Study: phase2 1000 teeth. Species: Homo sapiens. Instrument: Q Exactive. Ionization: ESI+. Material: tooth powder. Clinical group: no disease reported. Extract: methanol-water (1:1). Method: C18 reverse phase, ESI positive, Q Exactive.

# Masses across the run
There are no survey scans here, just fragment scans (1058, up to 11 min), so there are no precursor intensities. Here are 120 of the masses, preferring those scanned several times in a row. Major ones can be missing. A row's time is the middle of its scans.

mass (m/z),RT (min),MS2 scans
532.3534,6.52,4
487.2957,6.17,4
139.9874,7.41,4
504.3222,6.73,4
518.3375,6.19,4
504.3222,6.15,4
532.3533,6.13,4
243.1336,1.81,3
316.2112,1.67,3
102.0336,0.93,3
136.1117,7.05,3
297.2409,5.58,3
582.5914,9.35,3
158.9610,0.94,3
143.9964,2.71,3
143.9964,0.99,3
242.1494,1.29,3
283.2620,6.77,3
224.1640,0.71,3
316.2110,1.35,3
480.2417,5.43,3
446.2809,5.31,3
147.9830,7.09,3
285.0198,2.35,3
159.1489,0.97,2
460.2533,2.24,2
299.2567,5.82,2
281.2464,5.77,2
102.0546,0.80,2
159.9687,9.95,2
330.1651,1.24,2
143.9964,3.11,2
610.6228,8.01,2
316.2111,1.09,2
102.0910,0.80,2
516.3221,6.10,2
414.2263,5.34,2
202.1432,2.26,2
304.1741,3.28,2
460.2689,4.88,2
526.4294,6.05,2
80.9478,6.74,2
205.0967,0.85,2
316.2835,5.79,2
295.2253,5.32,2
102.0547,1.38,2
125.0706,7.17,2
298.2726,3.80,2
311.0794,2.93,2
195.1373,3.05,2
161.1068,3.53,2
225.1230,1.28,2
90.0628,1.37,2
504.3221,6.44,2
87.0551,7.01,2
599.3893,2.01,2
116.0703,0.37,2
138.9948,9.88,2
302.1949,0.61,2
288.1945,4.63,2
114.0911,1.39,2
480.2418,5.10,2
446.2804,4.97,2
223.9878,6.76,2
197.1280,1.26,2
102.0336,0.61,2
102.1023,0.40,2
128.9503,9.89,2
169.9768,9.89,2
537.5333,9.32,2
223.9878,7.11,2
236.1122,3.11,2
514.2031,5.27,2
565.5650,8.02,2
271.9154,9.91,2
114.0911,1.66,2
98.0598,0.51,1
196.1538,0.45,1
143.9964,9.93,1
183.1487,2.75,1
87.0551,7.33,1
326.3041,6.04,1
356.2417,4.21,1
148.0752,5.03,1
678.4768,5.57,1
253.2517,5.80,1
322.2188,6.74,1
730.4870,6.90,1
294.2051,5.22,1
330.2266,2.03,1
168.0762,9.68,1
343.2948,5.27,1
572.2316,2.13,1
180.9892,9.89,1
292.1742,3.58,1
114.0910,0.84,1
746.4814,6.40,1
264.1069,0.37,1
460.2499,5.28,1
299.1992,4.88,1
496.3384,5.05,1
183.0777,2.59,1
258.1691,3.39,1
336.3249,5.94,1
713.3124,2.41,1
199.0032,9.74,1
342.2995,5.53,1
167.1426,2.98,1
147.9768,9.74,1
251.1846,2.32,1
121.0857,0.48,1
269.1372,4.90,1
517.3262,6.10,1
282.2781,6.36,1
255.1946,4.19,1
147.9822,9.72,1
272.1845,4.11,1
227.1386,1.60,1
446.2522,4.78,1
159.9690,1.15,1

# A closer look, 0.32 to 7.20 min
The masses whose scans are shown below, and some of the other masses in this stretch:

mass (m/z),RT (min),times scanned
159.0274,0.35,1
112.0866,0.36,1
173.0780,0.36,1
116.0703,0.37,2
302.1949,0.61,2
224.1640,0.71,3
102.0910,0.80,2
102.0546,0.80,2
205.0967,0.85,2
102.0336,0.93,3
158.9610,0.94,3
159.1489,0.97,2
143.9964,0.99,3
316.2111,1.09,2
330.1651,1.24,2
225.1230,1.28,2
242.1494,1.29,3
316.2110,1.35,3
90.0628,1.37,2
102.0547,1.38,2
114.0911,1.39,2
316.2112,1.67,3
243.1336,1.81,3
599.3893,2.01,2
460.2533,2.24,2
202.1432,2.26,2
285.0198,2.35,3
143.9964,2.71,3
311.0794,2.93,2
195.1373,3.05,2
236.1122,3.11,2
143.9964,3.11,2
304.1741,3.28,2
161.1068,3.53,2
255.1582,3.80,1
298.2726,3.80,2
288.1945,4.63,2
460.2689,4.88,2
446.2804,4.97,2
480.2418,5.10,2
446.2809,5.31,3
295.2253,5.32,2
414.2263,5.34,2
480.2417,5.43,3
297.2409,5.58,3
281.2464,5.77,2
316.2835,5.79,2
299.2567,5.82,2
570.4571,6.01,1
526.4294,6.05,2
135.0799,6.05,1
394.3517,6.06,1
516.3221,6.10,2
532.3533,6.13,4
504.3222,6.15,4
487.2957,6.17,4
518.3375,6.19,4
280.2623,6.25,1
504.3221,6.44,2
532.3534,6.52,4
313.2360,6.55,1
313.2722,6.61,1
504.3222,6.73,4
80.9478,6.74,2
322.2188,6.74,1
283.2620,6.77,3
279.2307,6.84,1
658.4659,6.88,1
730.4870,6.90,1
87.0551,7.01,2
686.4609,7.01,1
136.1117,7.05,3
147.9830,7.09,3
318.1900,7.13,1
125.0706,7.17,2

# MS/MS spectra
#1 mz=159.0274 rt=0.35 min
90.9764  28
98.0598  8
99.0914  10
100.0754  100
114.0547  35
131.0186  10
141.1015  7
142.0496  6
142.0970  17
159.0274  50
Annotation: Tentative composition C5H4N4NaO+. Another ion of the same compound would help confirm this. Much of the strong signal is not assigned to this ion.

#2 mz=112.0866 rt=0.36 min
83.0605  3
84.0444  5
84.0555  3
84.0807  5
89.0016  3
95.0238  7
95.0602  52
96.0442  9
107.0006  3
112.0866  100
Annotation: [M+H]+ of C5H9N3, probably Histamine, NCCc1c[nH]cn1. Confidence 0.80.
Chance of each structure for C5H9N3 [M+H]+:
Histamine, NCCc1c[nH]cn1: 80%
none of these: 20%
Peaks:
m/z 83.0605 C4H7N2+ (loss of CH3N)
m/z 84.0555 C3H6N3+ (loss of C2H4)
m/z 95.0602 C5H7N2+ (loss of NH3)
m/z 112.0866 C5H10N3+ precursor

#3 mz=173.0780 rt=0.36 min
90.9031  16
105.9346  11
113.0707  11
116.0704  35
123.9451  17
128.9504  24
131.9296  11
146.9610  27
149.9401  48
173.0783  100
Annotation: Likely inorganic or metal-containing ion. This scan alone may not settle the call. Confidence 0.78.

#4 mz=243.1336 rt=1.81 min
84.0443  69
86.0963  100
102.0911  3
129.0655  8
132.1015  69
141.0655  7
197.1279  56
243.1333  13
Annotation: Composition C11H19N2O4+; not identified further. Confidence 1.00. Likely class: Carboxylic acids and derivatives.
Peaks:
m/z 84.0443 C4H6NO+
m/z 86.0963 C5H12N+
m/z 129.0655 C5H9N2O2+
m/z 132.1015 C6H14NO2+
m/z 141.0655 C6H9N2O2+
m/z 197.1279 C10H17N2O2+ (loss of CH2O2)
m/z 243.1333 C11H19N2O4+ precursor

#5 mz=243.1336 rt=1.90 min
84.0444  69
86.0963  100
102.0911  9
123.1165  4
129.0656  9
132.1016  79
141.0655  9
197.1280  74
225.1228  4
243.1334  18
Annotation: Composition C11H19N2O4+; not identified further. Confidence 1.00. Likely class: Carboxylic acids and derivatives.
Peaks:
m/z 84.0444 C4H6NO+
m/z 86.0963 C5H12N+
m/z 102.0911 C5H12NO+
m/z 129.0656 C5H9N2O2+
m/z 132.1016 C6H14NO2+
m/z 141.0655 C6H9N2O2+
m/z 197.1280 C10H17N2O2+ (loss of CH2O2)
m/z 243.1334 C11H19N2O4+ precursor

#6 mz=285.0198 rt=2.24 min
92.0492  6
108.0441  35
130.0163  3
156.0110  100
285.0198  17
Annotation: Sulfachloropyridazine, C10H9ClN4O2S, [M+H]+, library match (level 2). SMILES c1cc(N)ccc1S(=O)(=O)Nc1ccc(Cl)nn1 Isomers are not excluded. Class: Benzenoids > Benzene and substituted derivatives.
Peaks:
m/z 92.0492 C6H6N+
m/z 108.0441 C6H6NO+
m/z 130.0163 C4H5ClN3+
m/z 156.0110 C6H6NO2S+
m/z 285.0198 C10H10ClN4O2S+ precursor

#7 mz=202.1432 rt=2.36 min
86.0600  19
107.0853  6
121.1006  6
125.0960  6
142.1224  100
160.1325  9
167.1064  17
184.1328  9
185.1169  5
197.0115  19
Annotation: Composition C10H20NO3+; not identified further. Confidence 1.00.
Peaks:
m/z 107.0853 C8H11+
m/z 121.1006 C9H13+
m/z 125.0960 C8H13O+ (loss of C2H7NO2)
m/z 160.1325 C8H18NO2+ (loss of C2H2O)
m/z 167.1064 C10H15O2+ (loss of H2O + NH3)
m/z 184.1328 C10H18NO2+ (loss of H2O)
m/z 185.1169 C10H17O3+ (loss of NH3)

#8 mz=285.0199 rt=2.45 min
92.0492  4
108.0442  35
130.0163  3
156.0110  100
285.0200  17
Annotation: Level 2: Sulfachloropyridazine | C10H9ClN4O2S | [M+H]+ | n1nc(Cl)ccc1NS(=O)(=O)c1ccc(N)cc1. Compound class: Benzene and substituted derivatives.
Peaks:
m/z 92.0492 C6H6N+
m/z 108.0442 C6H6NO+
m/z 130.0163 C4H5ClN3+
m/z 156.0110 C6H6NO2S+
m/z 285.0200 C10H10ClN4O2S+ precursor

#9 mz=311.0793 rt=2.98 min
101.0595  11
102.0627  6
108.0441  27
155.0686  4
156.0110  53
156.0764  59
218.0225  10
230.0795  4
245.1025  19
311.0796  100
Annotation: Putatively Sulfadimethoxine (C12H14N4O4S, [M+H]+): COc1cc(NS(=O)(=O)c2ccc(N)cc2)nc(OC)n1. Belongs to Benzenoids > Benzene and substituted derivatives.
Peaks:
m/z 108.0441 C6H6NO+
m/z 156.0110 C6H6NO2S+
m/z 156.0764 C6H10N3O2+
m/z 218.0225 C6H8N3O4S+ (loss of C6H7N)
m/z 245.1025 C12H13N4O2+ (loss of H2O2S)
m/z 311.0796 C12H15N4O4S+ precursor

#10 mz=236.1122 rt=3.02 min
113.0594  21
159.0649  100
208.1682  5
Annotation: C9H14O6, seen as [M+NH4]+; assigned to triacetin, CC(=O)OCC(COC(C)=O)OC(C)=O. Confidence 0.91.
Chance of each structure for C9H14O6 [M+NH4]+:
triacetin, CC(=O)OCC(COC(C)=O)OC(C)=O: 91%
none of these: 9%
Peaks:
m/z 113.0594 C6H9O2+
m/z 159.0649 C7H11O4+ (loss of C2H7NO2)

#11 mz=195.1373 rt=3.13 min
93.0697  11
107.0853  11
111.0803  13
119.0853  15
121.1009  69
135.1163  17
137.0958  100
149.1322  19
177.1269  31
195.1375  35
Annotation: Composition C12H19O2+; not identified further. Confidence 1.00.
Peaks:
m/z 93.0697 C7H9+
m/z 107.0853 C8H11+ (loss of C4H8O2)
m/z 111.0803 C7H11O+ (loss of C5H8O)
m/z 119.0853 C9H11+ (loss of C3H8O2)
m/z 121.1009 C9H13+ (loss of C3H6O2)
m/z 135.1163 C10H15+ (loss of C2H4O2)
m/z 137.0958 C9H13O+ (loss of C3H6O)
m/z 149.1322 C11H17+ (loss of CH2O2)
m/z 177.1269 C12H17O+ (loss of H2O)
m/z 195.1375 C12H19O2+ precursor

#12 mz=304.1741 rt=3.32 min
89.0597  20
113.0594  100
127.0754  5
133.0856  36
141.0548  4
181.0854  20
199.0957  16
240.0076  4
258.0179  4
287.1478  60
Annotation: Tentative composition C14H26NO6+. Confidence 0.62.
Peaks:
m/z 89.0597 C4H9O2+
m/z 113.0594 C6H9O2+
m/z 127.0754 C7H11O2+
m/z 133.0856 C6H13O3+
m/z 199.0957 C10H15O4+
m/z 287.1478 C14H23O6+ (loss of NH3)

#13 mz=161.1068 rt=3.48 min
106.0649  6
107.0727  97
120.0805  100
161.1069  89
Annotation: Composition C10H13N2+; not identified further. Confidence 1.00. Likely class: Organonitrogen compounds.
Peaks:
m/z 106.0649 C7H8N+ (loss of C3H5N)
m/z 107.0727 C7H9N+•
m/z 120.0805 C8H10N+ (loss of C2H3N)
m/z 161.1069 C10H13N2+ precursor

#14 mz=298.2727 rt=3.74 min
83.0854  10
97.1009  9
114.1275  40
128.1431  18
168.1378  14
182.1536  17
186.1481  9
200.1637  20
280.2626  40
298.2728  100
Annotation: Composition C18H36NO2+; not identified further. Confidence 1.00.
Peaks:
m/z 83.0854 C6H11+
m/z 97.1009 C7H13+
m/z 114.1275 C7H16N+
m/z 128.1431 C8H18N+
m/z 168.1378 C10H18NO+
m/z 182.1536 C11H20NO+
m/z 186.1481 C10H20NO2+
m/z 200.1637 C11H22NO2+ (loss of C7H14)
m/z 280.2626 C18H34NO+ (loss of H2O)
m/z 298.2728 C18H36NO2+ precursor

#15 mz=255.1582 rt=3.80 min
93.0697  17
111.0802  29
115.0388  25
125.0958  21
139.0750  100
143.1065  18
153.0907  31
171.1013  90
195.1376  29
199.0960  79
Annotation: Composition C14H23O4+; not identified further. Confidence 0.93.
Peaks:
m/z 93.0697 C7H9+
m/z 111.0802 C7H11O+
m/z 115.0388 C5H7O3+
m/z 125.0958 C8H13O+
m/z 139.0750 C8H11O2+
m/z 143.1065 C8H15O2+
m/z 153.0907 C9H13O2+
m/z 171.1013 C9H15O3+ (loss of C5H8O)
m/z 195.1376 C12H19O2+ (loss of C2H4O2)
m/z 199.0960 C10H15O4+ (loss of C4H8)

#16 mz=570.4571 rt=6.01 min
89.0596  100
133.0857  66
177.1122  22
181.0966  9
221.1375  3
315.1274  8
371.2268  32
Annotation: Ion C29H64NO9+, likely [M+NH4]+ of C29H60O9; structure open. Confidence 0.95. Likely class: Organooxygen compounds.
Chance of each structure for C29H60O9 [M+NH4]+:
CCCCCCCCCCCC(C)OCCOCCOCCOCCOCCOCCOCCOCCO: 26%
CCCCCCCCCCCCCOCCOCCOCCOCCOCCOCCOCCOCCO: 14%
CCCCCCCCCCC(CC)OCCOCCOCCOCCOCCOCCOCCOCCO (in silico): 4%
CCCCCCC(CCCCCC)OCCOCCOCCOCCOCCOCCOCCOCCO (in silico): 3%
none of these: 53%
Peaks:
m/z 89.0596 C4H9O2+
m/z 133.0857 C6H13O3+
m/z 177.1122 C8H17O4+
m/z 371.2268 C16H35O9+

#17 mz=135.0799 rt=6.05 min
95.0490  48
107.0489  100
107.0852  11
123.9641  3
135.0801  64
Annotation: Composition C9H11O+; not identified further. Confidence 1.00. Likely class: Phenol ethers.
Peaks:
m/z 95.0490 C6H7O+ (loss of C3H4)
m/z 107.0489 C7H7O+ (loss of C2H4)
m/z 107.0852 C8H11+ (loss of CO)
m/z 135.0801 C9H11O+ precursor

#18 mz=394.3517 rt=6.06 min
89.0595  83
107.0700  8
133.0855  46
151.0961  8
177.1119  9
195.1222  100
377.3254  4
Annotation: Ion C21H48NO5+, likely [M+NH4]+ of C21H44O5; structure open. Confidence 0.98. Likely class: Organooxygen compounds.
Chance of each structure for C21H44O5 [M+NH4]+:
2-[2-[2-(2-tridecoxyethoxy)ethoxy]ethoxy]ethanol, CCCCCCCCCCCCCOCCOCCOCCOCCO: 13%
2-[2-[2-(2-tridecan-7-yloxyethoxy)ethoxy]ethoxy]ethanol, CCCCCCC(CCCCCC)OCCOCCOCCOCCO: 6%
CCCCCCCCCCCC(C)OCCOCCOCCOCCO (in silico): 4%
none of these: 77%
Peaks:
m/z 107.0700 C4H11O3+
m/z 151.0961 C6H15O4+
m/z 195.1222 C8H19O5+
m/z 377.3254 C21H45O5+ (loss of NH3)

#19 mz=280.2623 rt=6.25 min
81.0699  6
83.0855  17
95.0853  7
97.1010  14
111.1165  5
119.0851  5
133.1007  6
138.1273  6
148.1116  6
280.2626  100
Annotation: Ion C18H34NO+, likely [M+H]+ of C18H33NO; structure open. Confidence 0.95.
Peaks:
m/z 81.0699 C6H9+
m/z 83.0855 C6H11+
m/z 95.0853 C7H11+
m/z 97.1010 C7H13+
m/z 111.1165 C8H15+
m/z 119.0851 C9H11+
m/z 133.1007 C10H13+
m/z 138.1273 C9H16N+
m/z 148.1116 C10H14N+
m/z 280.2626 C18H34NO+ precursor

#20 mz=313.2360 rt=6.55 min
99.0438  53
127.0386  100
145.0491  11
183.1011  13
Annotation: Ion C18H33O4+, likely [M+H]+ of C18H32O4; structure open. Confidence 0.94. Likely class: Fatty Acyls.
Peaks:
m/z 99.0438 C5H7O2+
m/z 127.0386 C6H7O3+
m/z 145.0491 C6H9O4+
m/z 183.1011 C10H15O3+

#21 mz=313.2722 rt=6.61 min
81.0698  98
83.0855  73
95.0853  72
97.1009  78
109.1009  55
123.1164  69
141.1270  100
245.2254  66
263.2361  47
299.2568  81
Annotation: Composition C19H37O3+; not identified further. Confidence 0.99. Likely class: Fatty Acyls.
Peaks:
m/z 81.0698 C6H9+
m/z 83.0855 C6H11+
m/z 95.0853 C7H11+
m/z 97.1009 C7H13+
m/z 109.1009 C8H13+
m/z 123.1164 C9H15+
m/z 141.1270 C9H17O+
m/z 245.2254 C18H29+
m/z 263.2361 C18H31O+
m/z 299.2568 C18H35O3+ (loss of CH2)

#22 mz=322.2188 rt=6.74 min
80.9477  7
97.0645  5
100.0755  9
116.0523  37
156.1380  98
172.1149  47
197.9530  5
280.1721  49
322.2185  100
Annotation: Tentative composition C19H32NOS+. Confidence 0.84.
Peaks:
m/z 97.0645 C6H9O+
m/z 100.0755 C5H10NO+
m/z 116.0523 C5H10NS+
m/z 156.1380 C9H18NO+
m/z 172.1149 C9H18NS+
m/z 280.1721 C16H26NOS+ (loss of C3H6)
m/z 322.2185 C19H32NOS+ precursor

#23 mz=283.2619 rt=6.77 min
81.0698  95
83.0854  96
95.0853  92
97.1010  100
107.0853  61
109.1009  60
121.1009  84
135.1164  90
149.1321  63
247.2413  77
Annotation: [M+H]+ of C18H34O2. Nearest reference: FA 18:1; the fit is partial. (fatty acid).
Peaks:
m/z 81.0698 C6H9+
m/z 83.0854 C6H11+
m/z 95.0853 C7H11+
m/z 97.1010 C7H13+
m/z 107.0853 C8H11+
m/z 109.1009 C8H13+
m/z 121.1009 C9H13+
m/z 135.1164 C10H15+
m/z 149.1321 C11H17+
m/z 247.2413 C18H31+ (loss of 2 H2O)

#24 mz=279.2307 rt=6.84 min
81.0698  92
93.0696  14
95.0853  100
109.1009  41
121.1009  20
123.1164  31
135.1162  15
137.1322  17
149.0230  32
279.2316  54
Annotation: C18H30O2, [M+H]+: FA 18:3 or an isomer (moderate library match). Class: fatty acid.
Peaks:
m/z 81.0698 C6H9+
m/z 93.0696 C7H9+
m/z 95.0853 C7H11+
m/z 109.1009 C8H13+
m/z 121.1009 C9H13+
m/z 123.1164 C9H15+
m/z 135.1162 C10H15+
m/z 137.1322 C10H17+
m/z 279.2316 C18H31O2+ precursor

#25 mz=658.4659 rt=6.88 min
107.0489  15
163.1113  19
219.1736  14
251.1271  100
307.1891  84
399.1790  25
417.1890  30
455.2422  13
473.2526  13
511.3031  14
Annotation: Ion C39H64NO7+, likely [M+NH4]+ of C39H60O7; structure open. Confidence 0.92. Likely class: Benzene and substituted derivatives.
Chance of each structure for C39H60O7 [M+NH4]+:
CC(CO)(COC(=O)CCc1cc(C(C)(C)C)c(O)c(C(C)(C)C)c1)COC(=O)CCc1cc(C(C)(C)C)c(O)c(C(C)(C)C)c1 (in silico): 16%
none of these: 84%
Peaks:
m/z 107.0489 C7H7O+
m/z 163.1113 C11H15O+
m/z 219.1736 C15H23O+
m/z 251.1271 C14H19O4+
m/z 307.1891 C18H27O4+
m/z 417.1890 C23H29O7+
m/z 473.2526 C27H37O7+

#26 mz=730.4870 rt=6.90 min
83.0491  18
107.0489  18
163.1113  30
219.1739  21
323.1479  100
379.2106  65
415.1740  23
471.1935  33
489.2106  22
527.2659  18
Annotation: Ion C42H68NO9+, likely [M+NH4]+ of C42H64O9; structure open. Confidence 0.91. Likely class: Benzene and substituted derivatives.
Chance of each structure for C42H64O9 [M+NH4]+:
CCC(=O)OCC(CO)(COC(=O)CCc1cc(C(C)(C)C)c(O)c(C(C)(C)C)c1)COC(=O)CCc1cc(C(C)(C)C)c(O)c(C(C)(C)C)c1 (in silico): 12%
CC(C)(C)c1cc(CCC(=O)OCC(CO)(COCC2CO2)COC(=O)CCc2cc(C(C)(C)C)c(O)c(C(C)(C)C)c2)cc(C(C)(C)C)c1O (in silico): 8%
none of these: 80%
Peaks:
m/z 83.0491 C5H7O+
m/z 107.0489 C7H7O+
m/z 163.1113 C11H15O+
m/z 219.1739 C15H23O+
m/z 323.1479 C17H23O6+
m/z 379.2106 C21H31O6+
m/z 415.1740 C23H27O7+
m/z 489.2106 C26H33O9+

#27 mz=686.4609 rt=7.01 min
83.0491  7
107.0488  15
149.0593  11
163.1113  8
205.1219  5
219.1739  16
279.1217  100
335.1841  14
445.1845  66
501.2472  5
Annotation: Ion C40H64NO8+, likely [M+NH4]+ of C40H60O8; structure open. Confidence 0.96. Likely class: Benzene and substituted derivatives.
Chance of each structure for C40H60O8 [M+NH4]+:
CC(C)(C)c1cc(CCC(=O)OCC2(COC(=O)CCc3cc(C(C)(C)C)c(O)c(C(C)(C)C)c3)COCOC2)cc(C(C)(C)C)c1O (in silico): 19%
CC(COC=O)(COC(=O)CCc1cc(C(C)(C)C)c(O)c(C(C)(C)C)c1)COC(=O)CCc1cc(C(C)(C)C)c(O)c(C(C)(C)C)c1: 5%
none of these: 76%
Peaks:
m/z 83.0491 C5H7O+
m/z 107.0488 C7H7O+
m/z 149.0593 C9H9O2+
m/z 163.1113 C11H15O+
m/z 205.1219 C13H17O2+
m/z 219.1739 C15H23O+
m/z 279.1217 C15H19O5+
m/z 335.1841 C19H27O5+
m/z 445.1845 C24H29O8+
m/z 501.2472 C28H37O8+

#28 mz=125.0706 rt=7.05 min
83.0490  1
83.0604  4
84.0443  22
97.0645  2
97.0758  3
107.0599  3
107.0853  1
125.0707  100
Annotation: Composition C6H9N2O+; not identified further. Confidence 1.00.
Peaks:
m/z 83.0604 C4H7N2+ (loss of C2H2O)
m/z 84.0443 C4H6NO+ (loss of C2H3N)
m/z 97.0758 C5H9N2+ (loss of CO)
m/z 107.0599 C6H7N2+ (loss of H2O)
m/z 125.0707 C6H9N2O+ precursor

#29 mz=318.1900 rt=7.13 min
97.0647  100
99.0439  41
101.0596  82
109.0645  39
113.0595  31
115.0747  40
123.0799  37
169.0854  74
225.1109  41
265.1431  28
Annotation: Ion C15H28NO6+, likely [M+NH4]+ of C15H24O6; structure open. Confidence 0.91.
Peaks:
m/z 97.0647 C6H9O+
m/z 99.0439 C5H7O2+
m/z 101.0596 C5H9O2+
m/z 109.0645 C7H9O+
m/z 113.0595 C6H9O2+
m/z 115.0747 C6H11O2+
m/z 123.0799 C8H11O+
m/z 169.0854 C9H13O3+
m/z 225.1109 C12H17O4+
m/z 265.1431 C15H21O4+ (loss of 2 H2O + NH3)

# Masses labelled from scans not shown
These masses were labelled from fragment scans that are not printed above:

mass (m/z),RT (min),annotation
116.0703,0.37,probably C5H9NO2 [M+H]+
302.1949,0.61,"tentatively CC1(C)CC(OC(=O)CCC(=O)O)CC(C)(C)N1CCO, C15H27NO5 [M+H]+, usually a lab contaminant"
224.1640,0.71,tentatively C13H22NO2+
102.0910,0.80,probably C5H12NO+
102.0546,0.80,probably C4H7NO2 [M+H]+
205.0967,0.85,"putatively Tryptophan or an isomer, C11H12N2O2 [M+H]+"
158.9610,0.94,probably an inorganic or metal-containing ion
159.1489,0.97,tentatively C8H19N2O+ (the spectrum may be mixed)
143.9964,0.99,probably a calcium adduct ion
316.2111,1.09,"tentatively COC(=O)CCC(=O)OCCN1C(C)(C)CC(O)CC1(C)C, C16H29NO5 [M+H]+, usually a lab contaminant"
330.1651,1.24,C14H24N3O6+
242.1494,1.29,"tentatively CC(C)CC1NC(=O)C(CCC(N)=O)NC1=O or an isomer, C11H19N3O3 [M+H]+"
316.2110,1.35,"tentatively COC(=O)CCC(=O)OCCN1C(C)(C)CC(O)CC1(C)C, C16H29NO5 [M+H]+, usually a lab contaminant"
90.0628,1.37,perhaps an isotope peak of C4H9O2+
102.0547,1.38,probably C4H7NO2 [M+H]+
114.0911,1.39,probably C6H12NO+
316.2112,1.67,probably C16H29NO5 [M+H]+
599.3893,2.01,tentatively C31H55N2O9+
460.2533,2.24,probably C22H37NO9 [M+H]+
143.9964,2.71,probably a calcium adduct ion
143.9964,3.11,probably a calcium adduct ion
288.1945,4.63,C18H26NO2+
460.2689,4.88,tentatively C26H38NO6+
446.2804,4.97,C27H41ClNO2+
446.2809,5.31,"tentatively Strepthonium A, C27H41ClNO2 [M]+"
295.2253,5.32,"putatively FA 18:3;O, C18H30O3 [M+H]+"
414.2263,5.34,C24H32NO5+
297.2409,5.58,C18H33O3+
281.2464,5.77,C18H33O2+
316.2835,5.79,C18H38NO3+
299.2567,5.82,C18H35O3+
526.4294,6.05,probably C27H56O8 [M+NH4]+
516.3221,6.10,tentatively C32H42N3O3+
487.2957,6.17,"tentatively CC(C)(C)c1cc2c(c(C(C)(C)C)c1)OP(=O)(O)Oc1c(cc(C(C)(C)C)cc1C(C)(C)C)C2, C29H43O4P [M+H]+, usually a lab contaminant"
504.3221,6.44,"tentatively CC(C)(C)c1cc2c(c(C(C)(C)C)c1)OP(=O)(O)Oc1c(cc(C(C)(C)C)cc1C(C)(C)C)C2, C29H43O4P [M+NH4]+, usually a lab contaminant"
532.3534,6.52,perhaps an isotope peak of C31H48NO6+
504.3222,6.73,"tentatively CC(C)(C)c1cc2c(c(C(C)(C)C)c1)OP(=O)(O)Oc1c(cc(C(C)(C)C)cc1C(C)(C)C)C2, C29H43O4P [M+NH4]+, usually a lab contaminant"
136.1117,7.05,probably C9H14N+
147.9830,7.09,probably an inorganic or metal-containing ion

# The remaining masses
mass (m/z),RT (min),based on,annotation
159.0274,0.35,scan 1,tentatively C5H4N4NaO+ (the spectrum may be mixed)
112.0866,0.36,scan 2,"likely Histamine, C5H9N3 [M+H]+"
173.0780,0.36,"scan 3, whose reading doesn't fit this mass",unassigned
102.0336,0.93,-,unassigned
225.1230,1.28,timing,probably [M+H-NH3]+ of the molecule that gives 242.1494 (tentatively CC(C)CC1NC(=O)C(CCC(N)=O)NC1=O or an isomer)
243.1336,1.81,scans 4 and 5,C11H19N2O4+
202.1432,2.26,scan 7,C10H20NO3+
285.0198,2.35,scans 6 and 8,"putatively Sulfachloropyridazine, C10H9ClN4O2S [M+H]+, often an added standard"
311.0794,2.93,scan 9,"putatively Sulfadimethoxine, C12H14N4O4S [M+H]+, often an added standard"
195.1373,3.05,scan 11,C12H19O2+
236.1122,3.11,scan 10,"triacetin, C9H14O6 [M+NH4]+"
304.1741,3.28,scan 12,tentatively C14H26NO6+
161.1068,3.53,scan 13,C10H13N2+
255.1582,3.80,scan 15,C14H23O4+
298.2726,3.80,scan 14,C18H36NO2+
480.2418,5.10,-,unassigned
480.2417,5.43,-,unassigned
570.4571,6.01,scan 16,probably C29H60O9 [M+NH4]+
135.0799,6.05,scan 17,C9H11O+
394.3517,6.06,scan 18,probably C21H44O5 [M+NH4]+
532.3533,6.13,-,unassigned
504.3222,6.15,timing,"probably [M+NH4]+ of the molecule that gives 487.2957 (C29H43O4P), usually a lab contaminant"
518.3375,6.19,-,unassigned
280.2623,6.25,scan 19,probably C18H33NO [M+H]+
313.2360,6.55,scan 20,probably C18H32O4 [M+H]+
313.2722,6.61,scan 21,C19H37O3+
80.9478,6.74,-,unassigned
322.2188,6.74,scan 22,tentatively C19H32NOS+
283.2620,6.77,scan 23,"tentatively FA 18:1 or an isomer, C18H34O2 [M+H]+"
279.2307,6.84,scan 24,"tentatively FA 18:3 or an isomer, C18H30O2 [M+H]+"
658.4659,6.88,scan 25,probably C39H60O7 [M+NH4]+
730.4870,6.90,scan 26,probably C42H64O9 [M+NH4]+
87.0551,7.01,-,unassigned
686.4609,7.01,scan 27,probably C40H60O8 [M+NH4]+
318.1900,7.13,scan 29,probably C15H24O6 [M+NH4]+
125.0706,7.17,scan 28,C6H9N2O+

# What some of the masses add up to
- At 1.29 min, 2 masses probably come from one molecule, tentatively CC(C)CC1NC(=O)C(CCC(N)=O)NC1=O or an isomer (C11H19N3O3): 242.1494 [M+H]+ and 225.1230 [M+H-NH3]+.
- At 6.17 min, 2 masses probably come from one molecule, tentatively CC(C)(C)c1cc2c(c(C(C)(C)C)c1)OP(=O)(O)Oc1c(cc(C(C)(C)C)cc1C(C)(C)C)C2 (C29H43O4P), usually a lab contaminant: 487.2957 [M+H]+ and 504.3222 [M+NH4]+.